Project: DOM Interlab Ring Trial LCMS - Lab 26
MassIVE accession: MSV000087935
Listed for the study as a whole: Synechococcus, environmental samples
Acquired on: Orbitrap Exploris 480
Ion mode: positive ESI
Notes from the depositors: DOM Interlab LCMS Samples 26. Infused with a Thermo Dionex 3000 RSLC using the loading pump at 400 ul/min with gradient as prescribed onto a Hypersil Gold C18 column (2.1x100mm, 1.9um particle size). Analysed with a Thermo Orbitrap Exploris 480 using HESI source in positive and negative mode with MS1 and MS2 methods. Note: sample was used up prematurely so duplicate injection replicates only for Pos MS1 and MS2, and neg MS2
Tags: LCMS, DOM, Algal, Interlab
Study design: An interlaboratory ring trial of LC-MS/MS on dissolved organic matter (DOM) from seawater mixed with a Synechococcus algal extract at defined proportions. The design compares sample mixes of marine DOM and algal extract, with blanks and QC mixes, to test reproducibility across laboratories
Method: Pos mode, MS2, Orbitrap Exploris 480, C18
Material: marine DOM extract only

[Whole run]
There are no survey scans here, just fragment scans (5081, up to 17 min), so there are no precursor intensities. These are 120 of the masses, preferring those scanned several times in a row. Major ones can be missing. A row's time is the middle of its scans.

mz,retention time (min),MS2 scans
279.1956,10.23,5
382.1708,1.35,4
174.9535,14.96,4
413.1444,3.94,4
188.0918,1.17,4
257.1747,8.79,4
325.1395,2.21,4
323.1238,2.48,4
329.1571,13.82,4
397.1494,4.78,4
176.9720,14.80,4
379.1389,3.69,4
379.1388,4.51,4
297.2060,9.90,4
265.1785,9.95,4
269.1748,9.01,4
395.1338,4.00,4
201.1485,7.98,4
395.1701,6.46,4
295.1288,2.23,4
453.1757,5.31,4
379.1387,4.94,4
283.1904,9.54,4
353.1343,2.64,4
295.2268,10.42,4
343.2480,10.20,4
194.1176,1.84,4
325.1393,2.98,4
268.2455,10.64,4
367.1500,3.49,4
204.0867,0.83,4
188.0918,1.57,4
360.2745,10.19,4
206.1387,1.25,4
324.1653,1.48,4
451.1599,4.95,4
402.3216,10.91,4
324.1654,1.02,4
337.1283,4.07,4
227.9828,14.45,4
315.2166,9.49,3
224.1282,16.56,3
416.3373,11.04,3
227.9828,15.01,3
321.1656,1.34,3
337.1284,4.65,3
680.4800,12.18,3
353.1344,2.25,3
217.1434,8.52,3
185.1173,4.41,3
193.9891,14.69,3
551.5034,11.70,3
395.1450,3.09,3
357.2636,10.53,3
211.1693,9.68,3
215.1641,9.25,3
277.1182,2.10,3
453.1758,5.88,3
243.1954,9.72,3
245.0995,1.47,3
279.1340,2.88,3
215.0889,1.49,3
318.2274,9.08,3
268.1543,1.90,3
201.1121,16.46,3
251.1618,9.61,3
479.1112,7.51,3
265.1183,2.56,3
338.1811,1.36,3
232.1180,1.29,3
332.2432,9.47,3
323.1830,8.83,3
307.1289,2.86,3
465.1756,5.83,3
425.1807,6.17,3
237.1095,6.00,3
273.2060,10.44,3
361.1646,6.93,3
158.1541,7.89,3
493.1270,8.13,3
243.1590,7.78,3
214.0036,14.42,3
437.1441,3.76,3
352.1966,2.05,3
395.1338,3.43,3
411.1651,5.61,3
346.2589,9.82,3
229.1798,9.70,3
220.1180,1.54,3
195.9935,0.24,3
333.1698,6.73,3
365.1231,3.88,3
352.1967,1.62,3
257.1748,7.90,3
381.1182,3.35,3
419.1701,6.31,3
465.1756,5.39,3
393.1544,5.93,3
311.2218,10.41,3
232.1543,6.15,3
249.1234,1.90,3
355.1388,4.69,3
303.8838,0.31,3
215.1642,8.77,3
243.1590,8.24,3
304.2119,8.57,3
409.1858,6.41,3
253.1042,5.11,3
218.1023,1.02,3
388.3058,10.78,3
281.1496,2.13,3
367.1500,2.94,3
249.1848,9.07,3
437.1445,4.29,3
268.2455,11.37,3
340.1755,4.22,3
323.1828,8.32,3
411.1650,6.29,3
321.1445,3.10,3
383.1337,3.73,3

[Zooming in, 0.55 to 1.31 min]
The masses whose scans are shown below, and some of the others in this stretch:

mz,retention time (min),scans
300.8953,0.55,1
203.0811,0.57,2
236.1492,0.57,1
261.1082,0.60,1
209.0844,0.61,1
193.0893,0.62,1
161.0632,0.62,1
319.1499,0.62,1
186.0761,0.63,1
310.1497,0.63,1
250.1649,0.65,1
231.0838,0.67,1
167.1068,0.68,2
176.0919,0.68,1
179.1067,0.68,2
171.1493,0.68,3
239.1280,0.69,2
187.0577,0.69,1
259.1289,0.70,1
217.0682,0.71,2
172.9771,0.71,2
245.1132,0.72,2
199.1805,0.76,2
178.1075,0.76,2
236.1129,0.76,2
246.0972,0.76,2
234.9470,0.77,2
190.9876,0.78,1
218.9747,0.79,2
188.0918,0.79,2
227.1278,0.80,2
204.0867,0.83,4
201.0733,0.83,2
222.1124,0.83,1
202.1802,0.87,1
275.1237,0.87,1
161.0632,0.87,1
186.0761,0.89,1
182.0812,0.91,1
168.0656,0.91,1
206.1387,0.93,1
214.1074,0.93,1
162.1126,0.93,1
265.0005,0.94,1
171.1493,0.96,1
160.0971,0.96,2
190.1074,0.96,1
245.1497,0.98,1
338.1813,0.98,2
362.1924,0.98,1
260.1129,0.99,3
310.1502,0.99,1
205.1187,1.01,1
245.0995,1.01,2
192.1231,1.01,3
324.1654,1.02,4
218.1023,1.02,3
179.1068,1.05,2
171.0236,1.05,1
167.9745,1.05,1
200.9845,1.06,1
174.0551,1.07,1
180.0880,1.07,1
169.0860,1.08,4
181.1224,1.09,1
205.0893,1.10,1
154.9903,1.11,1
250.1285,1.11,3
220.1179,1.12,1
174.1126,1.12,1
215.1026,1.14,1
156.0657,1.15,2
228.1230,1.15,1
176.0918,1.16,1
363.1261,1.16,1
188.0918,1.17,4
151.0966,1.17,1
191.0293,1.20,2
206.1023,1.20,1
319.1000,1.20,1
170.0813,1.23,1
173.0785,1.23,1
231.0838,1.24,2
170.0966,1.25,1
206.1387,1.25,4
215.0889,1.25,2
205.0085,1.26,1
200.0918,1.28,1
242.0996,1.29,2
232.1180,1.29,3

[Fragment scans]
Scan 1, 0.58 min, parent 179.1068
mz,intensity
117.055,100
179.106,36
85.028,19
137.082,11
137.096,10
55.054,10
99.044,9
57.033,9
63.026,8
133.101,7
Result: Composition C11H15O2+; not identified further. Much of the strong signal is not assigned to this ion.

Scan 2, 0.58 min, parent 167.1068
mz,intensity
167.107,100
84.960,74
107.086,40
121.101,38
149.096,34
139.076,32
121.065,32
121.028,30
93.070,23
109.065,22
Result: Composition C10H15O2+; not identified further.
Assigned peaks:
- 93.070 C7H9+
- 107.086 C8H11+
- 109.065 C7H9O+
- 121.065 C8H9O+
- 121.101 C9H13+
- 139.076 C8H11O2+
- 149.096 C10H13O+
- 167.107 C10H15O2+ precursor

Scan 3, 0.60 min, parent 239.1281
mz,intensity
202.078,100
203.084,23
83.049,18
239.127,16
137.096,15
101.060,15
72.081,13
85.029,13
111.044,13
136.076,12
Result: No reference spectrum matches. No confident formula. Fragments with one fitting formula: 137.096 C9H13O+, 111.044 C6H7O2+, 101.060 C5H9O2+, 85.029 C4H5O2+, 83.049 C5H7O+, 72.081 C4H10N+.

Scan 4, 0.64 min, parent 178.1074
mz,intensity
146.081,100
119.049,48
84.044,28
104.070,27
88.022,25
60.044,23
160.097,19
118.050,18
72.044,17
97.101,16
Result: Ion C7H16NO4+, likely [M+H]+ of C7H15NO4; structure open.
Assigned peaks:
- 60.044 C2H6NO+
- 72.044 C3H6NO+
- 84.044 C4H6NO+
- 104.070 C4H10NO2+
- 118.050 C4H8NO3+
- 146.081 C6H12NO3+
- 160.097 C7H14NO3+

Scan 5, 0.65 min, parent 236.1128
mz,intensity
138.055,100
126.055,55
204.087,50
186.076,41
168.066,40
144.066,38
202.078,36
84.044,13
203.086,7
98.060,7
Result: Likely Methyl 2-acetamido-2-deoxy-glucopyranoside, COC1OC(CO)C(O)C(O)C1NC(C)=O or a close isomer (C9H17NO6, [M+H]+). Class: Organooxygen compounds.
Assigned peaks:
- 84.044 C4H6NO+
- 98.060 C5H8NO+
- 126.055 C6H8NO2+
- 138.055 C7H8NO2+
- 144.066 C6H10NO3+
- 168.066 C8H10NO3+
- 186.076 C8H12NO4+
- 204.087 C8H14NO5+

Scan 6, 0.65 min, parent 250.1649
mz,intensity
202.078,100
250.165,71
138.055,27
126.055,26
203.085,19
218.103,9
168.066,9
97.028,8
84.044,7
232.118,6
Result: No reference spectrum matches. No confident formula.

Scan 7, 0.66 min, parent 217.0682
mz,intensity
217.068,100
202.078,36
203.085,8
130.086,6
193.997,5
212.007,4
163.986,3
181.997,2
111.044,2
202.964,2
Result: Ion formula probably C7H14NaO6+. This spectrum alone may not be enough to confirm it.

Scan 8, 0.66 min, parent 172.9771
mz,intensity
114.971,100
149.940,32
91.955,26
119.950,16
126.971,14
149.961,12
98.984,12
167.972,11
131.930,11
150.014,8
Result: Likely inorganic or metal-containing ion.

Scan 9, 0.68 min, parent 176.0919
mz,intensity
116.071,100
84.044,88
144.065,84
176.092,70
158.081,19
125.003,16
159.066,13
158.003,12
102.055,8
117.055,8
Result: Tentatively dimethyl 2-aminopentanedioate, COC(=O)CCC(N)C(=O)OC (C7H13NO4, [M+H]+). Class: Carboxylic acids and derivatives.
Ranked candidates for C7H13NO4 [M+H]+:
- dimethyl 2-aminopentanedioate, COC(=O)CCC(N)C(=O)OC: 0.68
- other: 0.32
Assigned peaks:
- 84.044 C4H6NO+
- 102.055 C4H8NO2+
- 116.071 C5H10NO2+
- 117.055 C5H9O3+
- 144.065 C6H10NO3+
- 158.081 C7H12NO3+
- 159.066 C7H11O4+
- 176.092 C7H14NO4+ precursor

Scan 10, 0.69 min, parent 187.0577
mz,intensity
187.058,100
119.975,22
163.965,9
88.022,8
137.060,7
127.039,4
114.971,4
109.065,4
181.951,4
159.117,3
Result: Ion formula probably C6H12NaO5+. A better scan would help confirm this.

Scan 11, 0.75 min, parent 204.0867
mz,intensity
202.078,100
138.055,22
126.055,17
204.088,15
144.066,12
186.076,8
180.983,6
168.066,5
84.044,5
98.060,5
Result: Composition C8H14NO5+; not identified further.

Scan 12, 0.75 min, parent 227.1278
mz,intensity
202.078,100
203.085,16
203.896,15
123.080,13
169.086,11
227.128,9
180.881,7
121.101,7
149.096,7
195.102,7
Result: Ion C12H19O4+, likely [M+H]+ of C12H18O4; structure open. Much of the strong signal is not assigned to this ion.

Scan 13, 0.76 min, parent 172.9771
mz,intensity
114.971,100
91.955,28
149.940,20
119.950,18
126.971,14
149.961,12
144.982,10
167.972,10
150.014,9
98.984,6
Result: Likely inorganic or metal-containing ion.

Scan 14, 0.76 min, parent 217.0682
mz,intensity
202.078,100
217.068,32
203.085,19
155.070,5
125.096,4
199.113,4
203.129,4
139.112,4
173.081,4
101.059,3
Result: Ion formula probably C7H14NaO6+. This spectrum alone may not be enough to confirm it. Much of the strong signal is not assigned to this ion.

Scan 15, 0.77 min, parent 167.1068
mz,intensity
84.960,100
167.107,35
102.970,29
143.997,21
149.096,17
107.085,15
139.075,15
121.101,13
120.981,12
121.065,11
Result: Ion formula probably C10H15O2+. Much of the strong signal is not assigned to this ion.

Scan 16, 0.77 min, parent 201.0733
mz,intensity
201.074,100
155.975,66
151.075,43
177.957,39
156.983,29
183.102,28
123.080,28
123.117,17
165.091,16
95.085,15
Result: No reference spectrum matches. No confident formula.

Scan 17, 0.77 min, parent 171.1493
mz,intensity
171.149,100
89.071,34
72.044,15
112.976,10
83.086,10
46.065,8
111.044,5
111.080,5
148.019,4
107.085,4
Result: Ion C9H19N2O+, likely [M+H]+ of C9H18N2O; structure open. A better scan would help confirm this.
Assigned peaks:
- 46.065 C2H8N+
- 72.044 C3H6NO+
- 83.086 C6H11+
- 89.071 C3H9N2O+
- 107.085 C8H11+
- 111.080 C7H11O+
- 171.149 C9H19N2O+ precursor

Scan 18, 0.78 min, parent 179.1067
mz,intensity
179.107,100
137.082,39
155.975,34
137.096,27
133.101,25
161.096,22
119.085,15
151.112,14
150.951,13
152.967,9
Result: Composition C11H15O2+; not identified further.

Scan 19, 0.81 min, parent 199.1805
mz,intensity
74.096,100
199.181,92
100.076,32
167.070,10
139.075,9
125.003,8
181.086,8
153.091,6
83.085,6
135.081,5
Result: Ion C11H23N2O+, likely [M+H]+ of C11H22N2O; structure open. Class: Organic carbonic acids and derivatives.
Ranked candidates for C11H22N2O [M+H]+:
- 3-cyclohexyl-1,1-diethylurea, CCN(CC)C(=O)NC1CCCCC1: 0.25
- 3-(cyclopentylmethyl)-1,1-diethylurea, CCN(CC)C(=O)NCC1CCCC1: 0.06
- other: 0.69
Assigned peaks:
- 74.096 C4H12N+
- 83.085 C6H11+
- 100.076 C5H10NO+
- 199.181 C11H23N2O+ precursor

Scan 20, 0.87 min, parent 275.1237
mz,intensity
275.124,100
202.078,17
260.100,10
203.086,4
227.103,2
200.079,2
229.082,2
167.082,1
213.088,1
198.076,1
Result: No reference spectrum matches. No confident formula. Precursor loses C2H6O to 229.082. Fragments with one fitting formula: 167.082 C8H11N2O2+.

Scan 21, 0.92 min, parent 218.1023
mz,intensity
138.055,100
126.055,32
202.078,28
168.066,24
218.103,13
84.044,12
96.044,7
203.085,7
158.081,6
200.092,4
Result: Composition C9H16NO5+; not identified further. Class: Organooxygen compounds. May be an in-source fragment.
Assigned peaks:
- 84.044 C4H6NO+
- 96.044 C5H6NO+
- 126.055 C6H8NO2+
- 138.055 C7H8NO2+
- 158.081 C7H12NO3+
- 168.066 C8H10NO3+
- 200.092 C9H14NO4+
- 218.103 C9H16NO5+ precursor

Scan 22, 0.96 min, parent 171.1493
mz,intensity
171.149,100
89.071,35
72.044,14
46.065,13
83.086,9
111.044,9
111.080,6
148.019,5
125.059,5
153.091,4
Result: Ion C9H19N2O+, likely [M+H]+ of C9H18N2O; structure open.
Ranked candidates for C9H18N2O [M+H]+:
- 3-Cyclohexyl-1,1-dimethylurea, CN(C)C(=O)NC1CCCCC1: 0.44
- other: 0.56
Assigned peaks:
- 46.065 C2H8N+
- 72.044 C3H6NO+
- 83.086 C6H11+
- 89.071 C3H9N2O+
- 111.080 C7H11O+
- 171.149 C9H19N2O+ precursor

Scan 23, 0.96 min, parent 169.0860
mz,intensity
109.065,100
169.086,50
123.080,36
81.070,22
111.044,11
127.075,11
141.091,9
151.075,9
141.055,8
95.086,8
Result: Ion C9H13O3+, likely [M+H]+ of C9H12O3; structure open.
Ranked candidates for C9H12O3 [M+H]+:
- 3-methyl-2-(3-oxobutyl)-2H-furan-5-one, CC(=O)CCC1OC(=O)C=C1C: 0.27
- 3,5-dimethyl-5-(2-oxopropyl)furan-2-one, CC(=O)CC1(C)C=C(C)C(=O)O1: 0.14
- CC(=O)CCC1=C(C)COC1=O (in silico): 0.05
- other: 0.54
Assigned peaks:
- 81.070 C6H9+
- 95.086 C7H11+
- 109.065 C7H9O+
- 111.044 C6H7O2+
- 127.075 C7H11O2+
- 141.055 C7H9O3+
- 141.091 C8H13O2+
- 151.075 C9H11O2+
- 169.086 C9H13O3+ precursor

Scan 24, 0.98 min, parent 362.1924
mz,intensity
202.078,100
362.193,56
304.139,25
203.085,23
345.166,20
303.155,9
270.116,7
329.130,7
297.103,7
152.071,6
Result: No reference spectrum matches. No confident formula. Precursor loses NH3 to 345.166. Fragments with one fitting formula: 152.071 C8H10NO2+.

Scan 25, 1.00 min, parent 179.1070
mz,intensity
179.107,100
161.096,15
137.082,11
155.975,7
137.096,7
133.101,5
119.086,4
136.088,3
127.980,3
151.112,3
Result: Composition C11H15O2+; not identified further.
Assigned peaks:
- 119.086 C9H11+
- 133.101 C10H13+
- 136.088 C9H12O+•
- 137.096 C9H13O+
- 151.112 C10H15O+
- 161.096 C11H13O+
- 179.107 C11H15O2+ precursor

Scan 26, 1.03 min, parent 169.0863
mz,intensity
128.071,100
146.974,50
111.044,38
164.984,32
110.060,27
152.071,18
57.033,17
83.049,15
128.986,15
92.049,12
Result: Ion formula probably C9H13O3+. A better scan would help confirm this. Much of the strong signal is not assigned to this ion.

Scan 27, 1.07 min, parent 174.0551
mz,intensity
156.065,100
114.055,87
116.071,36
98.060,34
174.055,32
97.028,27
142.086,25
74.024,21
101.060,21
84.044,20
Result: Ion formula probably C10H8NO2+. This spectrum alone may not be enough to confirm it.

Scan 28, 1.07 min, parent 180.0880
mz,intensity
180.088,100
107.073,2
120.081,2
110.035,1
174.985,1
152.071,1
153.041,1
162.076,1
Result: Ion C7H10N5O+, likely [M+H]+ of C7H9N5O; structure open.

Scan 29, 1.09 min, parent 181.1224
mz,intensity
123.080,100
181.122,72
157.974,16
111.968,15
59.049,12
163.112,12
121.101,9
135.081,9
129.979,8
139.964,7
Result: Ion C11H17O2+, likely [M+H]+ of C11H16O2; structure open.
Assigned peaks:
- 59.049 C3H7O+
- 121.101 C9H13+
- 135.081 C9H11O+
- 163.112 C11H15O+
- 181.122 C11H17O2+ precursor

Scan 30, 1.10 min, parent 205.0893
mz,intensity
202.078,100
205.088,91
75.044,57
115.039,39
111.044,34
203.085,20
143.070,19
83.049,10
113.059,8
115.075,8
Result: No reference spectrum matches. No confident formula. Fragments with one fitting formula: 143.070 C7H11O3+, 115.039 C5H7O3+, 113.059 C6H9O2+, 83.049 C5H7O+, 75.044 C3H7O2+.

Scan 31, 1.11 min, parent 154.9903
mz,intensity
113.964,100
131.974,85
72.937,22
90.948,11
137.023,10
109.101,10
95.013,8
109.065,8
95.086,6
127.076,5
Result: Reads as iron adduct ion (FeC4H7N2O+).

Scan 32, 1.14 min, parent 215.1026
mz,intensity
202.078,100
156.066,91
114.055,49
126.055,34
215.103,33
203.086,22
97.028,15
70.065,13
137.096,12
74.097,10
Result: Composition C9H15N2O4+; not identified further. This ion alone may not settle the call.
Assigned peaks:
- 70.065 C4H8N+
- 74.097 C4H12N+
- 97.028 C5H5O2+
- 114.055 C5H8NO2+
- 126.055 C6H8NO2+
- 156.066 C7H10NO3+
- 215.103 C9H15N2O4+ precursor

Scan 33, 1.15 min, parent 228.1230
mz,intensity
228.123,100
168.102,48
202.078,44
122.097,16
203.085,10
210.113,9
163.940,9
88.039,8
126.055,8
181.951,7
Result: Ion C11H18NO4+, likely [M+H]+ of C11H17NO4; structure open.
Assigned peaks:
- 88.039 C3H6NO2+
- 122.097 C8H12N+
- 126.055 C6H8NO2+
- 168.102 C9H14NO2+
- 210.113 C11H16NO3+
- 228.123 C11H18NO4+ precursor

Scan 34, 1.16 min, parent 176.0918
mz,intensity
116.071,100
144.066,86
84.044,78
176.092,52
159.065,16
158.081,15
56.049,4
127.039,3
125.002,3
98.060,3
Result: Tentatively dimethyl 2-aminopentanedioate, COC(=O)CCC(N)C(=O)OC (C7H13NO4, [M+H]+). Class: Carboxylic acids and derivatives.
Ranked candidates for C7H13NO4 [M+H]+:
- dimethyl 2-aminopentanedioate, COC(=O)CCC(N)C(=O)OC: 0.70
- other: 0.30
Assigned peaks:
- 56.049 C3H6N+
- 84.044 C4H6NO+
- 116.071 C5H10NO2+
- 144.066 C6H10NO3+
- 158.081 C7H12NO3+
- 159.065 C7H11O4+
- 176.092 C7H14NO4+ precursor

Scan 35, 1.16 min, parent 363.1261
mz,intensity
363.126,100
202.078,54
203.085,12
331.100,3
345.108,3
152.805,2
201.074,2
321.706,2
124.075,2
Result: Formula only (level 4): C22H19ClN2O, [M+H]+.
Assigned peaks:
- 331.100 C21H16ClN2+
- 363.126 C22H20ClN2O+ precursor

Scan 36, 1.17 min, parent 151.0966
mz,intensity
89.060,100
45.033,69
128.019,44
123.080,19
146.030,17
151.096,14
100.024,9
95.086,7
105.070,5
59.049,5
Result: Ion C6H15O4+, likely [M+H]+ of C6H14O4; structure open. Class: Organooxygen compounds.
Ranked candidates for C6H14O4 [M+H]+:
- Triethylene glycol, OCCOCCOCCO: 0.46
- other: 0.54
Assigned peaks:
- 45.033 C2H5O+
- 59.049 C3H7O+
- 89.060 C4H9O2+
- 151.096 C6H15O4+ precursor

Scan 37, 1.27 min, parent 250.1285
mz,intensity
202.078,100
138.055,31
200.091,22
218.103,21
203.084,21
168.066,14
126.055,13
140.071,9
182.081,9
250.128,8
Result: Ion C10H20NO6+, likely [M+H]+ of C10H19NO6; structure open.

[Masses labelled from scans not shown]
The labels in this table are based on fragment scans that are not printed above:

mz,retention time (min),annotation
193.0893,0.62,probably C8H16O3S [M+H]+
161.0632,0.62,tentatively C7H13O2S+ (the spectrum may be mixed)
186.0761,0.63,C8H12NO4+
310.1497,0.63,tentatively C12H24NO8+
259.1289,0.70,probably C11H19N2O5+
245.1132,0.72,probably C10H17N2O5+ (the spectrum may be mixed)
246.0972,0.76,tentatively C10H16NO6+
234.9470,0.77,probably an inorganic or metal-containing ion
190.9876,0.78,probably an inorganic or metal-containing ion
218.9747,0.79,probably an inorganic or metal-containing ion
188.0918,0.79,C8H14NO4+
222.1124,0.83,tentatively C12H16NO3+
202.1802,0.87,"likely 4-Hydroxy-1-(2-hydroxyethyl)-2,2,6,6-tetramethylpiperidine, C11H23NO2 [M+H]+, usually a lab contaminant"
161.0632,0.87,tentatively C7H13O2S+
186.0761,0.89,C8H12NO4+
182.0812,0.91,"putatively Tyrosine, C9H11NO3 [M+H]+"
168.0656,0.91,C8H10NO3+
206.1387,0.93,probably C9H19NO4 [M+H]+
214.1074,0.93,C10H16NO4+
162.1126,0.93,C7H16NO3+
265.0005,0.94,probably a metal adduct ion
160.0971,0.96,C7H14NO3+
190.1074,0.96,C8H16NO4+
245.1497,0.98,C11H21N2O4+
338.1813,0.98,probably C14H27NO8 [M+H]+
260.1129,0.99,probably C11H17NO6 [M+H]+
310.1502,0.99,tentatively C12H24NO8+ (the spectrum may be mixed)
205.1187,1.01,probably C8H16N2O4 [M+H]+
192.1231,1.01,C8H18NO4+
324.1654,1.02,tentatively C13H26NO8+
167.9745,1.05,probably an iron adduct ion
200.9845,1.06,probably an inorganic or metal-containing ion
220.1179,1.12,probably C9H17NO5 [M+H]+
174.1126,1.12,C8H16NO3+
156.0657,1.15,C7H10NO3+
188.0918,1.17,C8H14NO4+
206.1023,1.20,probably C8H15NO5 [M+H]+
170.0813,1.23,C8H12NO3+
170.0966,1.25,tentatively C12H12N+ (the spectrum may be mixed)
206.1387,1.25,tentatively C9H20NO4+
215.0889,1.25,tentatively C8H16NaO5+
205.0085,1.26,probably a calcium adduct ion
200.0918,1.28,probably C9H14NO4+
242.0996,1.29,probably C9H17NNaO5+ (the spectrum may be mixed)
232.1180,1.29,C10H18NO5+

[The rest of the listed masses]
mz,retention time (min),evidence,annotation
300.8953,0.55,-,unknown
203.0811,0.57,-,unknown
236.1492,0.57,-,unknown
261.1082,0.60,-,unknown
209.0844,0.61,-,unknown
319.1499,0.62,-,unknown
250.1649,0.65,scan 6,unknown
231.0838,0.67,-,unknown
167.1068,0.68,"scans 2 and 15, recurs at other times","C10H15O2+ (perhaps background, or a peak's tail)"
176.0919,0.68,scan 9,"tentatively dimethyl 2-aminopentanedioate, C7H13NO4 [M+H]+"
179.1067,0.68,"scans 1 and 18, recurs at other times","probably C11H15O2+ (the spectrum may be mixed) (perhaps background, or a peak's tail)"
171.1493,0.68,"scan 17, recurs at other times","probably C9H18N2O [M+H]+ (perhaps background, or a peak's tail)"
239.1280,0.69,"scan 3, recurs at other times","unknown (perhaps background, or a peak's tail)"
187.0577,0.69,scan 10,tentatively C6H12NaO5+
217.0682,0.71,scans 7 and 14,tentatively C7H14NaO6+
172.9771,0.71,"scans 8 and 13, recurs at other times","probably an inorganic or metal-containing ion (perhaps background, or a peak's tail)"
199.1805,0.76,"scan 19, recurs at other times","probably C11H22N2O [M+H]+ (perhaps background, or a peak's tail)"
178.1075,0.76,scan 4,probably C7H15NO4 [M+H]+
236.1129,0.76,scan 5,"likely Methyl 2-acetamido-2-deoxy-glucopyranoside or an isomer, C9H17NO6 [M+H]+"
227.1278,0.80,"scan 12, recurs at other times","probably C12H18O4 [M+H]+ (the spectrum may be mixed) (perhaps background, or a peak's tail)"
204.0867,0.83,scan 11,probably C8H14NO5+
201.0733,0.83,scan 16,unknown
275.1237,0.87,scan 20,unknown
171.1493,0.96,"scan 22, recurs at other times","probably C9H18N2O [M+H]+ (perhaps background, or a peak's tail)"
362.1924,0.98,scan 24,unknown
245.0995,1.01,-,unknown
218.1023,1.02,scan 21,C9H16NO5+
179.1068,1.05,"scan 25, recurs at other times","C11H15O2+ (perhaps background, or a peak's tail)"
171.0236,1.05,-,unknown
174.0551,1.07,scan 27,tentatively C10H8NO2+
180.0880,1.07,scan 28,probably C7H9N5O [M+H]+
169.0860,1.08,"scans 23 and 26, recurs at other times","probably C9H12O3 [M+H]+ (perhaps background, or a peak's tail)"
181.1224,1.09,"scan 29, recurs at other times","probably C11H16O2 [M+H]+ (perhaps background, or a peak's tail)"
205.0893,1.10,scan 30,unknown
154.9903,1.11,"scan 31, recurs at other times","probably an iron adduct ion (perhaps background, or a peak's tail)"
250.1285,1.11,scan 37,probably C10H19NO6 [M+H]+
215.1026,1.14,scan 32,probably C9H15N2O4+
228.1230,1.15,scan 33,probably C11H17NO4 [M+H]+
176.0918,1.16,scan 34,"tentatively dimethyl 2-aminopentanedioate, C7H13NO4 [M+H]+"
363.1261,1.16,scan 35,probably C22H19ClN2O [M+H]+
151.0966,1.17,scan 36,probably C6H14O4 [M+H]+
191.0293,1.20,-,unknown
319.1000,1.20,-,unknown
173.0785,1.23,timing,probably [M+Na]+ of the molecule that gives 151.0966 (C6H14O4)
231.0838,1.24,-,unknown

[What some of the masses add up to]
- At 1.17 min, 2 masses probably come from one molecule, C6H14O4: 151.0966 [M+H]+ and 173.0785 [M+Na]+.